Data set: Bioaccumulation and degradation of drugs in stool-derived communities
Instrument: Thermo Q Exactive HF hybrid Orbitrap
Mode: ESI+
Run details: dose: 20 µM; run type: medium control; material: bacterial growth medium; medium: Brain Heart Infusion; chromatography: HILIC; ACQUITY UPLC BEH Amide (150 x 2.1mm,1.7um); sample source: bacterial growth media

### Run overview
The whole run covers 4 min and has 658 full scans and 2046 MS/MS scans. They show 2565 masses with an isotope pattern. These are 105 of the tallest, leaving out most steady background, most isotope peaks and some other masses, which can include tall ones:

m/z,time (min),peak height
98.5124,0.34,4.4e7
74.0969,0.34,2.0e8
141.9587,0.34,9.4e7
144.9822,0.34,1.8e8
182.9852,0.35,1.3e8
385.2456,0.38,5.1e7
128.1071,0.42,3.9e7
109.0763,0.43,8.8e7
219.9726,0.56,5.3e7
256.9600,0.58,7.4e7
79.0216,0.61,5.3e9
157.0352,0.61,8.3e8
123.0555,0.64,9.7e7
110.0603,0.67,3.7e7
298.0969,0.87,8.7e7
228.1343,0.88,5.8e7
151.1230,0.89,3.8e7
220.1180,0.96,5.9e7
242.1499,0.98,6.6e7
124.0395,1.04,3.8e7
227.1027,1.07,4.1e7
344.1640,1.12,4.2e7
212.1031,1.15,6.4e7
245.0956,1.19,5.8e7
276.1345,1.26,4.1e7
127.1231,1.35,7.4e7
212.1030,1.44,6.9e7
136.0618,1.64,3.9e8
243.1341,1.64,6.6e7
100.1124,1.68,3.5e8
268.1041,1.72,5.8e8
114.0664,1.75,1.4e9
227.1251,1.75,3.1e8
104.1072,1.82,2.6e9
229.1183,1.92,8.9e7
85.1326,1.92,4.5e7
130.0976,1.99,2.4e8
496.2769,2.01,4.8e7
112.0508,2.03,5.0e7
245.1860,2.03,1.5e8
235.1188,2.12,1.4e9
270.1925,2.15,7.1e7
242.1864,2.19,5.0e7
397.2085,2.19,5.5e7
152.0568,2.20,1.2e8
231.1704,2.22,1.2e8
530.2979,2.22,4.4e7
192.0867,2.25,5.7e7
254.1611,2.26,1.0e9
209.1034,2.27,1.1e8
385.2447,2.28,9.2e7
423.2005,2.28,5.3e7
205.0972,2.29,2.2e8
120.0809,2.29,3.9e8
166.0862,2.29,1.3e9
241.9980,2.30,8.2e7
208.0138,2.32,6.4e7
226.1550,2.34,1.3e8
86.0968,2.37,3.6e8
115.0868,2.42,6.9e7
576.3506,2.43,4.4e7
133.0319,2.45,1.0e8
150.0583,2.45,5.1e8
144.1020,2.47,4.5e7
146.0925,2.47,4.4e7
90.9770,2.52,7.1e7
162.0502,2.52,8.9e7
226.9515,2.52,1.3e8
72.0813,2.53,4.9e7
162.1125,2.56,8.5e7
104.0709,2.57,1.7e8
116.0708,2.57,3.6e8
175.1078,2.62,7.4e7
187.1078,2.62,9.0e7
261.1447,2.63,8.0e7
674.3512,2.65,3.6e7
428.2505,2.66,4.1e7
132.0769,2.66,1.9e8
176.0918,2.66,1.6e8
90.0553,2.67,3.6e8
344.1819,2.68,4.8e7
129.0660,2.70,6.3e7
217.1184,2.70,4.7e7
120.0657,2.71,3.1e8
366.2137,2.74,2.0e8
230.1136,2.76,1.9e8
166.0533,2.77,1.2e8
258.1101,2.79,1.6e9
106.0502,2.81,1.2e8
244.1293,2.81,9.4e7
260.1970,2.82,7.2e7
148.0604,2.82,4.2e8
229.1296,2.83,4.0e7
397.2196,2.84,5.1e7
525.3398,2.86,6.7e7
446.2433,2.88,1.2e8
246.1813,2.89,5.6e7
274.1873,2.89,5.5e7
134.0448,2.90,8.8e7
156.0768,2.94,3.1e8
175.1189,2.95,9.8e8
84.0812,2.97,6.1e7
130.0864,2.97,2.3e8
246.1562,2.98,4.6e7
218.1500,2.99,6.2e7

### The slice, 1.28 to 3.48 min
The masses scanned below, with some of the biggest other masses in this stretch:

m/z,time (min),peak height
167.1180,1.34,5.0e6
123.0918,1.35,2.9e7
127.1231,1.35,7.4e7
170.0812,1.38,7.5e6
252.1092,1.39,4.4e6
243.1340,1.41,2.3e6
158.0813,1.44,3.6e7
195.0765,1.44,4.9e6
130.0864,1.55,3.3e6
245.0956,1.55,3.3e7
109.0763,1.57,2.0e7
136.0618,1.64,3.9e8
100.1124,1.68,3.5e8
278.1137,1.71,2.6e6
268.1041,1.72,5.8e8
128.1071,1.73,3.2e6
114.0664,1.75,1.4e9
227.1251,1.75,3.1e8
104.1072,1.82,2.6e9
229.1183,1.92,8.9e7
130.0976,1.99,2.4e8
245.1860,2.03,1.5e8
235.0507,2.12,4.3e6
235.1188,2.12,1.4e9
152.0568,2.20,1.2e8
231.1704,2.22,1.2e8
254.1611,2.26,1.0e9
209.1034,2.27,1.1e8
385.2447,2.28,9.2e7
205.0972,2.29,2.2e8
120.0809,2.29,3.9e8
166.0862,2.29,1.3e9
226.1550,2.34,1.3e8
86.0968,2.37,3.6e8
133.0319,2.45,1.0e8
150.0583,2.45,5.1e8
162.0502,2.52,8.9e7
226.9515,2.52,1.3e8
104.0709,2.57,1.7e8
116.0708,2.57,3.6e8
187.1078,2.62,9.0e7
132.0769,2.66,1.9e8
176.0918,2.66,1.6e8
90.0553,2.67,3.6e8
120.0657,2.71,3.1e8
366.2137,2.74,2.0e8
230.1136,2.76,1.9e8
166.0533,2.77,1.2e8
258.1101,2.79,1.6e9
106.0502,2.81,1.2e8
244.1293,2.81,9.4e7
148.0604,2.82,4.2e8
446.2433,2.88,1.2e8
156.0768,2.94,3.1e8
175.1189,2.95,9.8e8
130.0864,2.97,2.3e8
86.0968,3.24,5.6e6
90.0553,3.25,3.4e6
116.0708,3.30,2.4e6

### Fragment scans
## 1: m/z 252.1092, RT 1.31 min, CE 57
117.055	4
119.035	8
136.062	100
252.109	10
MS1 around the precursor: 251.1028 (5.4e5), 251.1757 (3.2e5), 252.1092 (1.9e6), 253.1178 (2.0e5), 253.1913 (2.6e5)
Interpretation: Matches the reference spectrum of Deoxyadenosine. Formula C10H13N5O3, ion [M+H]+, structure C1(n2cnc3c(N)ncnc32)CC(O)C(CO)O1. The spectrum does not separate it from 5'-deoxyadenosine (CC1OC(n2cnc3c(N)ncnc32)C(O)C1O). Class: Nucleosides, nucleotides, and analogues > Purine nucleosides.
Fragment ions:
  252.109: C10H14N5O3+ precursor
  136.062: C5H6N5+
  119.035: C5H3N4+

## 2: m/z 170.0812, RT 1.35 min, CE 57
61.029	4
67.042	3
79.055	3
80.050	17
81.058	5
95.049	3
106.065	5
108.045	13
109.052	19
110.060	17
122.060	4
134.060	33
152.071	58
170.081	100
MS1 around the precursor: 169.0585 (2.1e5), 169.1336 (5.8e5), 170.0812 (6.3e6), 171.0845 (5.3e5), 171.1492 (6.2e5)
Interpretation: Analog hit: Ginkgotoxin | COCc1c(CO)cnc(C)c1O | [M+H]+ | delta -14.0157 | -CH2. Ion C8H12NO3+, neutral C8H11NO3. Suggests one CH2 fewer (demethylated form or lower homolog). The link is tentative.
Fragment ions:
  170.081: C8H12NO3+ precursor
  152.071: C8H10NO2+
  134.060: C8H8NO+
  110.060: C6H8NO+
  109.052: C6H7NO+•
  106.065: C7H8N+
  95.049: C6H7O+
  80.050: C5H6N+
  79.055: C6H7+

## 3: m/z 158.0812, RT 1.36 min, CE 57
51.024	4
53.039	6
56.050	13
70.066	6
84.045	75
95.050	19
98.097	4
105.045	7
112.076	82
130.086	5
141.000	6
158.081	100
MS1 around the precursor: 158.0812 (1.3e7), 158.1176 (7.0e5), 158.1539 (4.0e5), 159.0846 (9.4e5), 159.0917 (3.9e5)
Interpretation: The ion is C7H12NO3+. (p = 1.00).
Fragment ions:
  158.081: C7H12NO3+ precursor
  130.086: C6H12NO2+
  112.076: C6H10NO+
  95.050: C6H7O+
  84.045: C4H6NO+
  70.066: C4H8N+
  56.050: C3H6N+
  53.039: C4H5+
  51.024: C4H3+

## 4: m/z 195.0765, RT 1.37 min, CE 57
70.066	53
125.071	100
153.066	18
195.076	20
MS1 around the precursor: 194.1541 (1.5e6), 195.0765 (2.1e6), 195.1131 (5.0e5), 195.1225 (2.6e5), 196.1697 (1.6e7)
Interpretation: The ion is C9H11N2O3+. (p = 1.00).
Fragment ions:
  195.076: C9H11N2O3+ precursor
  153.066: C7H9N2O2+
  125.071: C6H9N2O+
  70.066: C4H8N+

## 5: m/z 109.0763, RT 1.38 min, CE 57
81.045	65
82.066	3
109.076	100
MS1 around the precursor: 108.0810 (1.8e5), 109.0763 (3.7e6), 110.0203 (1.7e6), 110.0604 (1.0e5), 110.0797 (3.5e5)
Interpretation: The ion is C6H9N2+. (p = 1.00).
Fragment ions:
  109.076: C6H9N2+ precursor
  82.066: C5H8N+
  81.045: C4H5N2+

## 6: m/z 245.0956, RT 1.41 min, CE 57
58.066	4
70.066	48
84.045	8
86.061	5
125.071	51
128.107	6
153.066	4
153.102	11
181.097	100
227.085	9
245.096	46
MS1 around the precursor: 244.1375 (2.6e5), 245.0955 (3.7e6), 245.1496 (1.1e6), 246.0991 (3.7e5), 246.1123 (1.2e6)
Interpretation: C10H17N2O3S+; most likely C10H16N2O3S as [M+H]+. No structure assigned. (p = 0.97).
Fragment ions:
  245.096: C10H17N2O3S+ precursor
  227.085: C10H15N2O2S+
  181.097: C9H13N2O2+
  153.102: C8H13N2O+
  153.066: C7H9N2O2+
  128.107: C7H14NO+
  125.071: C6H9N2O+
  86.061: C4H8NO+
  84.045: C4H6NO+
  70.066: C4H8N+
  58.066: C3H8N+
Structure candidates for C10H16N2O3S [M+H]+, most likely first:
  0.49 Cyclo(L-Pro-OMet), C[S+]([O-])CCC1NC(=O)C2CCCN2C1=O
  0.51 something else

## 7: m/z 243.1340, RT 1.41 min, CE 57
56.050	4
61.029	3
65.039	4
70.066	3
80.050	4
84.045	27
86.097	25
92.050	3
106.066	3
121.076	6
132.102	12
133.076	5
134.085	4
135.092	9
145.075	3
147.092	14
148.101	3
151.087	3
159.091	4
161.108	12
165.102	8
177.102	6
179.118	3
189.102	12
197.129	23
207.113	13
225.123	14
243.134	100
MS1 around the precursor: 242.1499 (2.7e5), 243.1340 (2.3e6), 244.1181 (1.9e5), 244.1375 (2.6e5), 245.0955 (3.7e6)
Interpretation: C11H19N2O4+; most likely C11H18N2O4 as [M+H]+. No structure assigned. (p = 0.99). Class: Diazines.
Fragment ions:
  243.134: C11H19N2O4+ precursor
  225.123: C11H17N2O3+
  207.113: C11H15N2O2+
  197.129: C10H17N2O2+
  179.118: C10H15N2O+
  177.102: C10H13N2O+
  165.102: C9H13N2O+
  161.108: C10H13N2+
  159.091: C10H11N2+
  151.087: C8H11N2O+
  147.092: C9H11N2+
  135.092: C8H11N2+
  134.085: C8H10N2+•
  133.076: C8H9N2+
  132.102: C6H14NO2+
  121.076: C7H9N2+
  106.066: C7H8N+
  92.050: C6H6N+
  86.097: C5H12N+
  84.045: C4H6NO+
  80.050: C5H6N+
  70.066: C4H8N+
  65.039: C5H5+
  61.029: C2H5O2+
  56.050: C3H6N+

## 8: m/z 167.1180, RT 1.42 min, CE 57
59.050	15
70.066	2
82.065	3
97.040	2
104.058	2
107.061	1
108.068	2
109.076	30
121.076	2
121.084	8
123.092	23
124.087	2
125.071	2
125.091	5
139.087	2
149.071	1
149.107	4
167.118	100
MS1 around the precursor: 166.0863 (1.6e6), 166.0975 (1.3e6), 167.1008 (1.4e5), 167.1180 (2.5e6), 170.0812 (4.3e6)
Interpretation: The ion is C9H15N2O+. (p = 0.97).
Fragment ions:
  167.118: C9H15N2O+ precursor
  149.107: C9H13N2+
  139.087: C7H11N2O+
  125.071: C6H9N2O+
  123.092: C7H11N2+
  121.076: C7H9N2+
  109.076: C6H9N2+
  107.061: C6H7N2+
  97.040: C4H5N2O+
  82.065: C5H8N+
  70.066: C4H8N+
  59.050: C3H7O+

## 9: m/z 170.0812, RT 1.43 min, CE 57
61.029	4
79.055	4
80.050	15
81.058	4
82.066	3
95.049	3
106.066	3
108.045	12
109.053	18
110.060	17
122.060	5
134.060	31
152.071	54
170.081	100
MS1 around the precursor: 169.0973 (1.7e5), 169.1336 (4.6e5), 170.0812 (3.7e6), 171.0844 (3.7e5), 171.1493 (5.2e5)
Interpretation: Level 3: related to the [M+H]+ ion of Ginkgotoxin, COCc1c(CO)cnc(C)c1O, with -CH2 (-14.0157 Da). That gives C8H11NO3 ([M+H]+). Probably one CH2 fewer (demethylated form or lower homolog); the site is not known. The link is tentative.
Fragment ions:
  170.081: C8H12NO3+ precursor
  152.071: C8H10NO2+
  134.060: C8H8NO+
  110.060: C6H8NO+
  109.053: C6H7NO+•
  106.066: C7H8N+
  95.049: C6H7O+
  82.066: C5H8N+
  80.050: C5H6N+
  79.055: C6H7+

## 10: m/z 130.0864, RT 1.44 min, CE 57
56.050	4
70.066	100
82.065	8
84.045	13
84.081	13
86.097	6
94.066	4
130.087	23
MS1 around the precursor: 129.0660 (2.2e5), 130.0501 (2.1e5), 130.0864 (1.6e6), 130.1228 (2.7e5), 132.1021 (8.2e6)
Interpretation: The ion is C6H12NO2+. (p = 1.00).
Fragment ions:
  130.087: C6H12NO2+ precursor
  94.066: C6H8N+
  86.097: C5H12N+
  84.081: C5H10N+
  84.045: C4H6NO+
  82.065: C5H8N+
  70.066: C4H8N+
  56.050: C3H6N+
Structure candidates for C6H11NO2 [M+H]+, most likely first:
  0.11 O=C(O)CC1CCCN1
  0.89 something else

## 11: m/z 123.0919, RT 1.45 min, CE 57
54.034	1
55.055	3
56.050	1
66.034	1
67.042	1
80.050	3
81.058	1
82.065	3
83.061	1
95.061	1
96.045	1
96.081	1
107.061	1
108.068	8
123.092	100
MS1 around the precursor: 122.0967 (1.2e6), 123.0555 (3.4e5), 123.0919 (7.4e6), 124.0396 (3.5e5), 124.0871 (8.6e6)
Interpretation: The ion is C7H11N2+. (p = 1.00). Class: Diazines.
Fragment ions:
  123.092: C7H11N2+ precursor
  108.068: C6H8N2+•
  107.061: C6H7N2+
  96.081: C6H10N+
  95.061: C5H7N2+
  83.061: C4H7N2+
  82.065: C5H8N+
  80.050: C5H6N+
  66.034: C4H4N+
  56.050: C3H6N+
  55.055: C4H7+
  54.034: C3H4N+

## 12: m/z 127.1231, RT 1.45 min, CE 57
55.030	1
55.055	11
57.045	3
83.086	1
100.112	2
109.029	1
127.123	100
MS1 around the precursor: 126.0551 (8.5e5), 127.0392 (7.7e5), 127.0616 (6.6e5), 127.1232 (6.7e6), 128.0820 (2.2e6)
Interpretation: C7H15N2+; most likely C7H14N2 as [M+H]+. No structure assigned. (p = 0.94).
Fragment ions:
  127.123: C7H15N2+ precursor
  100.112: C6H14N+
  83.086: C6H11+
  57.045: C2H5N2+
  55.055: C4H7+
  55.030: C2H3N2+
Structure candidates for C7H14N2 [M+H]+, most likely first:
  0.10 C1=NCCCCCCN1 (in silico)
  0.10 azepan-1-ylmethanimine, N=CN1CCCCCC1
  0.80 something else

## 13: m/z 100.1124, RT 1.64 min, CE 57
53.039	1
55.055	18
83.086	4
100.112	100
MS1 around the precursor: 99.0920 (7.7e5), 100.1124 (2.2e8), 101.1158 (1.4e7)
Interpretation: The ion is C6H14N+. (p = 1.00).
Fragment ions:
  100.112: C6H14N+ precursor
  83.086: C6H11+
  55.055: C4H7+
  53.039: C4H5+

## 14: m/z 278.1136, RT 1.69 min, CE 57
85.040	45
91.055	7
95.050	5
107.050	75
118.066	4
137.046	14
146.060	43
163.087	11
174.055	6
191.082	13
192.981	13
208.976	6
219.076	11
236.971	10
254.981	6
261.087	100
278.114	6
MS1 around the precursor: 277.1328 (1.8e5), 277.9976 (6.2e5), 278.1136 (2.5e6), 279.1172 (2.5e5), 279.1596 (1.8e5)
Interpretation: C13H16N3O4+; most likely C13H15N3O4 as [M+H]+. No structure assigned. (p = 0.79). Class: Carboxylic acids and derivatives.
Fragment ions:
  278.114: C13H16N3O4+ precursor
  261.087: C13H13N2O4+
  219.076: C11H11N2O3+
  191.082: C10H11N2O2+
  174.055: C10H8NO2+
  163.087: C9H11N2O+
  146.060: C9H8NO+
  118.066: C8H8N+
  107.050: C7H7O+
  95.050: C6H7O+
  91.055: C7H7+
  85.040: C3H5N2O+
Structure candidates for C13H15N3O4 [M+H]+, most likely first:
  0.18 NC(=O)CC1NC(=O)C(Cc2ccc(O)cc2)NC1=O (in silico)
  0.82 something else

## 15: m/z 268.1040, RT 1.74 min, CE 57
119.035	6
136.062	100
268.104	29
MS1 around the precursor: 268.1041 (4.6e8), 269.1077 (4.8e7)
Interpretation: The ion is C10H14N5O4+. (p = 1.00). Class: Purine nucleosides.
Fragment ions:
  268.104: C10H14N5O4+ precursor
  136.062: C5H6N5+
  119.035: C5H3N4+

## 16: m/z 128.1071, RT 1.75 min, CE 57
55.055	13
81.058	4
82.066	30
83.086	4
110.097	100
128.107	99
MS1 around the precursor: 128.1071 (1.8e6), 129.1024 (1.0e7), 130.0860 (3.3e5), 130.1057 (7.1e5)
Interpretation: C7H14NO+; most likely C7H13NO as [M+H]+. No structure assigned. (p = 0.81).
Fragment ions:
  128.107: C7H14NO+ precursor
  110.097: C7H12N+
  83.086: C6H11+
  82.066: C5H8N+
  55.055: C4H7+

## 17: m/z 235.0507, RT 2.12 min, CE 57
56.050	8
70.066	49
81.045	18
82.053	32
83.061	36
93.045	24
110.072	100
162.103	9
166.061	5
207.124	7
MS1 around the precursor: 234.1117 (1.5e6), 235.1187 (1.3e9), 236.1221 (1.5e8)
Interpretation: Low-mass fragments fit 110.072 C5H8N3+, 93.045 C5H5N2+, 83.061 C4H7N2+, 81.045 C4H5N2+, 70.066 C4H8N+, 56.050 C3H6N+. Often a marker: 110.072 (histidine immonium), 70.066 (proline immonium); isomers are possible. The spectrum may be mixed.

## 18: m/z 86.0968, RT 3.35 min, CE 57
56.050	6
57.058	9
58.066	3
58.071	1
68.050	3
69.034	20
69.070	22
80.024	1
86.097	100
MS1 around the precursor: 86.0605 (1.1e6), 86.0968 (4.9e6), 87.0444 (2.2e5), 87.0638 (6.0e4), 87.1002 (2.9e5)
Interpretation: C5H12N+; most likely C5H11N as [M+H]+. No structure assigned. (p = 0.79).
Fragment ions:
  86.097: C5H12N+ precursor
  69.070: C5H9+
  58.066: C3H8N+
  56.050: C3H6N+
Structure candidates for C5H11N [M+H]+, most likely first:
  0.15 pentan-2-imine, CCCC(C)=N
  0.10 Piperidine, C1CCNCC1
  0.75 something else

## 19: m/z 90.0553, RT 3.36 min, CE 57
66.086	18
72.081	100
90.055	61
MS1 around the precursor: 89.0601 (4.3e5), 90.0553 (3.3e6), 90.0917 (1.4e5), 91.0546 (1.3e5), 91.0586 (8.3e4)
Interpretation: The ion is C3H8NO2+. A better scan would help confirm this.

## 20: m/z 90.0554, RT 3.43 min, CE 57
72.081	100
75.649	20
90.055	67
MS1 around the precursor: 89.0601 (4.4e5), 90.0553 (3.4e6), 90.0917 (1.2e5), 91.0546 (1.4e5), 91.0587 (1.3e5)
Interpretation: The ion is C3H8NO2+. A better scan would help confirm this. Much of the strong signal is not assigned to this ion.

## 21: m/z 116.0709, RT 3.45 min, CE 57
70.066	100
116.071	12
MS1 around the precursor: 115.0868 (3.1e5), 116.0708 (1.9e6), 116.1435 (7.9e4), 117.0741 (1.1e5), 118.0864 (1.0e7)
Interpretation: The ion is C5H10NO2+. (p = 1.00). Class: Carboxylic acids and derivatives. Possibly formed in the source.
Fragment ions:
  116.071: C5H10NO2+ precursor
  70.066: C4H8N+

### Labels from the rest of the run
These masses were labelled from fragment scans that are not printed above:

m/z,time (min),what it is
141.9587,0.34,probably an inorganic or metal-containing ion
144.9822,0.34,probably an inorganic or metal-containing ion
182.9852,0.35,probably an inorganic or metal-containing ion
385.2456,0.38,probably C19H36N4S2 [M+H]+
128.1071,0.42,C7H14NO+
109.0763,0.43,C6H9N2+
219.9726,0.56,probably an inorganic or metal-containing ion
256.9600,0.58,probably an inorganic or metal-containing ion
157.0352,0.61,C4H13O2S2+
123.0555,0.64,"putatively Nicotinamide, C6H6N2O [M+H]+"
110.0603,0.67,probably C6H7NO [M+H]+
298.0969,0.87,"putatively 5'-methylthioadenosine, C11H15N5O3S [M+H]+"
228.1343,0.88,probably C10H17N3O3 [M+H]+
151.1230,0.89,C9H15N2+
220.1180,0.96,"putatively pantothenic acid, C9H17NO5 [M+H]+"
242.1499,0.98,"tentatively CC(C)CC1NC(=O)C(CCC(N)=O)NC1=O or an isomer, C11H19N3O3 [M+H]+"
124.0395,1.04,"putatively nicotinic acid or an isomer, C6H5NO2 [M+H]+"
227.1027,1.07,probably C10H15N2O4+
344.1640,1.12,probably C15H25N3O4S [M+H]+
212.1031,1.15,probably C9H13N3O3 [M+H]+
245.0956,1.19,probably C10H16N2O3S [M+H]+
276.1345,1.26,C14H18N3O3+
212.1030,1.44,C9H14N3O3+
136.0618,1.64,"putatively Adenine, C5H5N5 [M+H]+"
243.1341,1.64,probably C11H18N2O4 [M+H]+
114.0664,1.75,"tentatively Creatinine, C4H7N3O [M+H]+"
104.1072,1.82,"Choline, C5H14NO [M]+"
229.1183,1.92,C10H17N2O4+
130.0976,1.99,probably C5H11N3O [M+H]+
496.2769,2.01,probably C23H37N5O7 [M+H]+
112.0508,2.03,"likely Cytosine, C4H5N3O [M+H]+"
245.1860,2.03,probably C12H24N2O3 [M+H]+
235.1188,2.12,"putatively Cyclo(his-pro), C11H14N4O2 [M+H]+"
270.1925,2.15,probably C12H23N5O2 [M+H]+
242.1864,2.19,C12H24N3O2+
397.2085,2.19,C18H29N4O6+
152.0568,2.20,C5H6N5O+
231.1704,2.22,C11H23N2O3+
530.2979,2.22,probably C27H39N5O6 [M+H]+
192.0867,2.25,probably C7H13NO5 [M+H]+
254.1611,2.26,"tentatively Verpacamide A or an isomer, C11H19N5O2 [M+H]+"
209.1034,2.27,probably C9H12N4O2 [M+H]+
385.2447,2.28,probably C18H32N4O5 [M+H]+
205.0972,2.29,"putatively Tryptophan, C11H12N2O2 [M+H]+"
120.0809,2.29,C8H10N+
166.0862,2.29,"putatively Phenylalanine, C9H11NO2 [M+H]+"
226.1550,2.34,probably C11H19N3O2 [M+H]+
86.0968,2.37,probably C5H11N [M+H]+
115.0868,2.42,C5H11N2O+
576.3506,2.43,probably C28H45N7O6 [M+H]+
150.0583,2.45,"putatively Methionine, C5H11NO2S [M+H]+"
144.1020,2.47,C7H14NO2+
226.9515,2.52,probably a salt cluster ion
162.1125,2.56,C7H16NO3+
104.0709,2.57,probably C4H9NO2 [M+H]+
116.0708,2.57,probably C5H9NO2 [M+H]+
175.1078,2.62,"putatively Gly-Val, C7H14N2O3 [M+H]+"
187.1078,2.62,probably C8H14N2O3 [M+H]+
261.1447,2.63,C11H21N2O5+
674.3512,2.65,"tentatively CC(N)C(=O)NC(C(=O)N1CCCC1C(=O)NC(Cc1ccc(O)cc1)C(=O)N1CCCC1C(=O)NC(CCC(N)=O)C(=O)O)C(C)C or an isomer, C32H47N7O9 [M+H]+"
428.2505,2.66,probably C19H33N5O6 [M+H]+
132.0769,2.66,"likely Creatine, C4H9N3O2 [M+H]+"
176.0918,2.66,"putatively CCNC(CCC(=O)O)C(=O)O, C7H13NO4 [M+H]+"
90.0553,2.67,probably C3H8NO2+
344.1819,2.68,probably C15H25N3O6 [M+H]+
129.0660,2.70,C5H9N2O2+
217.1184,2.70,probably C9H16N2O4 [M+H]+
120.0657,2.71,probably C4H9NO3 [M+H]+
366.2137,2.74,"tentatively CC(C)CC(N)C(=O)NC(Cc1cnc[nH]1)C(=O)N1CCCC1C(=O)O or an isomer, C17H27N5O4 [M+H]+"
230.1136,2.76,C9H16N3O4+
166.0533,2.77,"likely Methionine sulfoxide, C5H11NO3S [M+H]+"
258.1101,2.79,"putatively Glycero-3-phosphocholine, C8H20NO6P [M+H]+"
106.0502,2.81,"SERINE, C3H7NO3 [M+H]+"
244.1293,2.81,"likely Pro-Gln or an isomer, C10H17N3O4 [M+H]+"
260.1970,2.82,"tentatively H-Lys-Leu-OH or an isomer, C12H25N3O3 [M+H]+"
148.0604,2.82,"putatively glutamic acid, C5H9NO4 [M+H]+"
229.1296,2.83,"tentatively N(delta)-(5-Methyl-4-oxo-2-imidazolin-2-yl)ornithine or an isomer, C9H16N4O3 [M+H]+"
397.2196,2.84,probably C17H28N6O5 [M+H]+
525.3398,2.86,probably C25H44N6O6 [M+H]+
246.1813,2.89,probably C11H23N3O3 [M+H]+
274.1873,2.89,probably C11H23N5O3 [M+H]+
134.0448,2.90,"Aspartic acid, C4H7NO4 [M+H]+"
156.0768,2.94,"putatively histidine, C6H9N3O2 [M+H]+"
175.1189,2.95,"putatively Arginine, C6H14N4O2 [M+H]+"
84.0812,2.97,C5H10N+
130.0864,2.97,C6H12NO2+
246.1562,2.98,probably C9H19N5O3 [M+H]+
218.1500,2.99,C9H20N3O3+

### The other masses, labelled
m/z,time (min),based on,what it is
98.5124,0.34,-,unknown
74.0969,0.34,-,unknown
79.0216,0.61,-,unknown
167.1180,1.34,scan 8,C9H15N2O+
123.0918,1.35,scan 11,C7H11N2+
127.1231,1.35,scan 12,probably C7H14N2 [M+H]+
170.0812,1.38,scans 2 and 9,probably C8H11NO3 [M+H]+
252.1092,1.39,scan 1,"putatively Deoxyadenosine or an isomer, C10H13N5O3 [M+H]+"
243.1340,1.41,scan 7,probably C11H18N2O4 [M+H]+
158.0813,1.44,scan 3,C7H12NO3+
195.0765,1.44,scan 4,C9H11N2O3+
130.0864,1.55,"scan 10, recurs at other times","C6H12NO2+ (perhaps background, or a peak's tail)"
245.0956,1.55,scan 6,probably C10H16N2O3S [M+H]+
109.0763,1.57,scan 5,C6H9N2+
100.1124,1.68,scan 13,C6H14N+
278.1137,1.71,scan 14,probably C13H15N3O4 [M+H]+
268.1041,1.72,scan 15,C10H14N5O4+
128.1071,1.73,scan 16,probably C7H13NO [M+H]+
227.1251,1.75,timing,probably [2M+H]+ of the molecule that gives 114.0664 (tentatively Creatinine)
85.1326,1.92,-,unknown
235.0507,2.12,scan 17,unknown
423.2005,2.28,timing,probably [M+K]+ of the molecule that gives 385.2447 (C18H32N4O5)
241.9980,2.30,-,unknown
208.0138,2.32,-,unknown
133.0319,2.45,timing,probably [M+H-NH3]+ of the molecule that gives 150.0583 (putatively Methionine)
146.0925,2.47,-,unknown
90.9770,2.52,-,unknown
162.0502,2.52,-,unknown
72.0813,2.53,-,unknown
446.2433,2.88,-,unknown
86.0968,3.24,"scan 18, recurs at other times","probably C5H11N [M+H]+ (perhaps background, or a peak's tail)"
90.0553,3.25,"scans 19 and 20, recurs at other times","probably C3H8NO2+ (perhaps background, or a peak's tail)"
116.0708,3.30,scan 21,C5H10NO2+

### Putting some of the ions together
- At 1.75 min, 2 masses probably come from one molecule, tentatively Creatinine (C4H7N3O): 114.0664 [M+H]+ and 227.1251 [2M+H]+.
- At 2.28 min, 2 masses probably come from one molecule, C18H32N4O5: 385.2447 [M+H]+ and 423.2005 [M+K]+.
- At 2.45 min, 2 masses probably come from one molecule, putatively Methionine (C5H11NO2S): 150.0583 [M+H]+ and 133.0319 [M+H-NH3]+.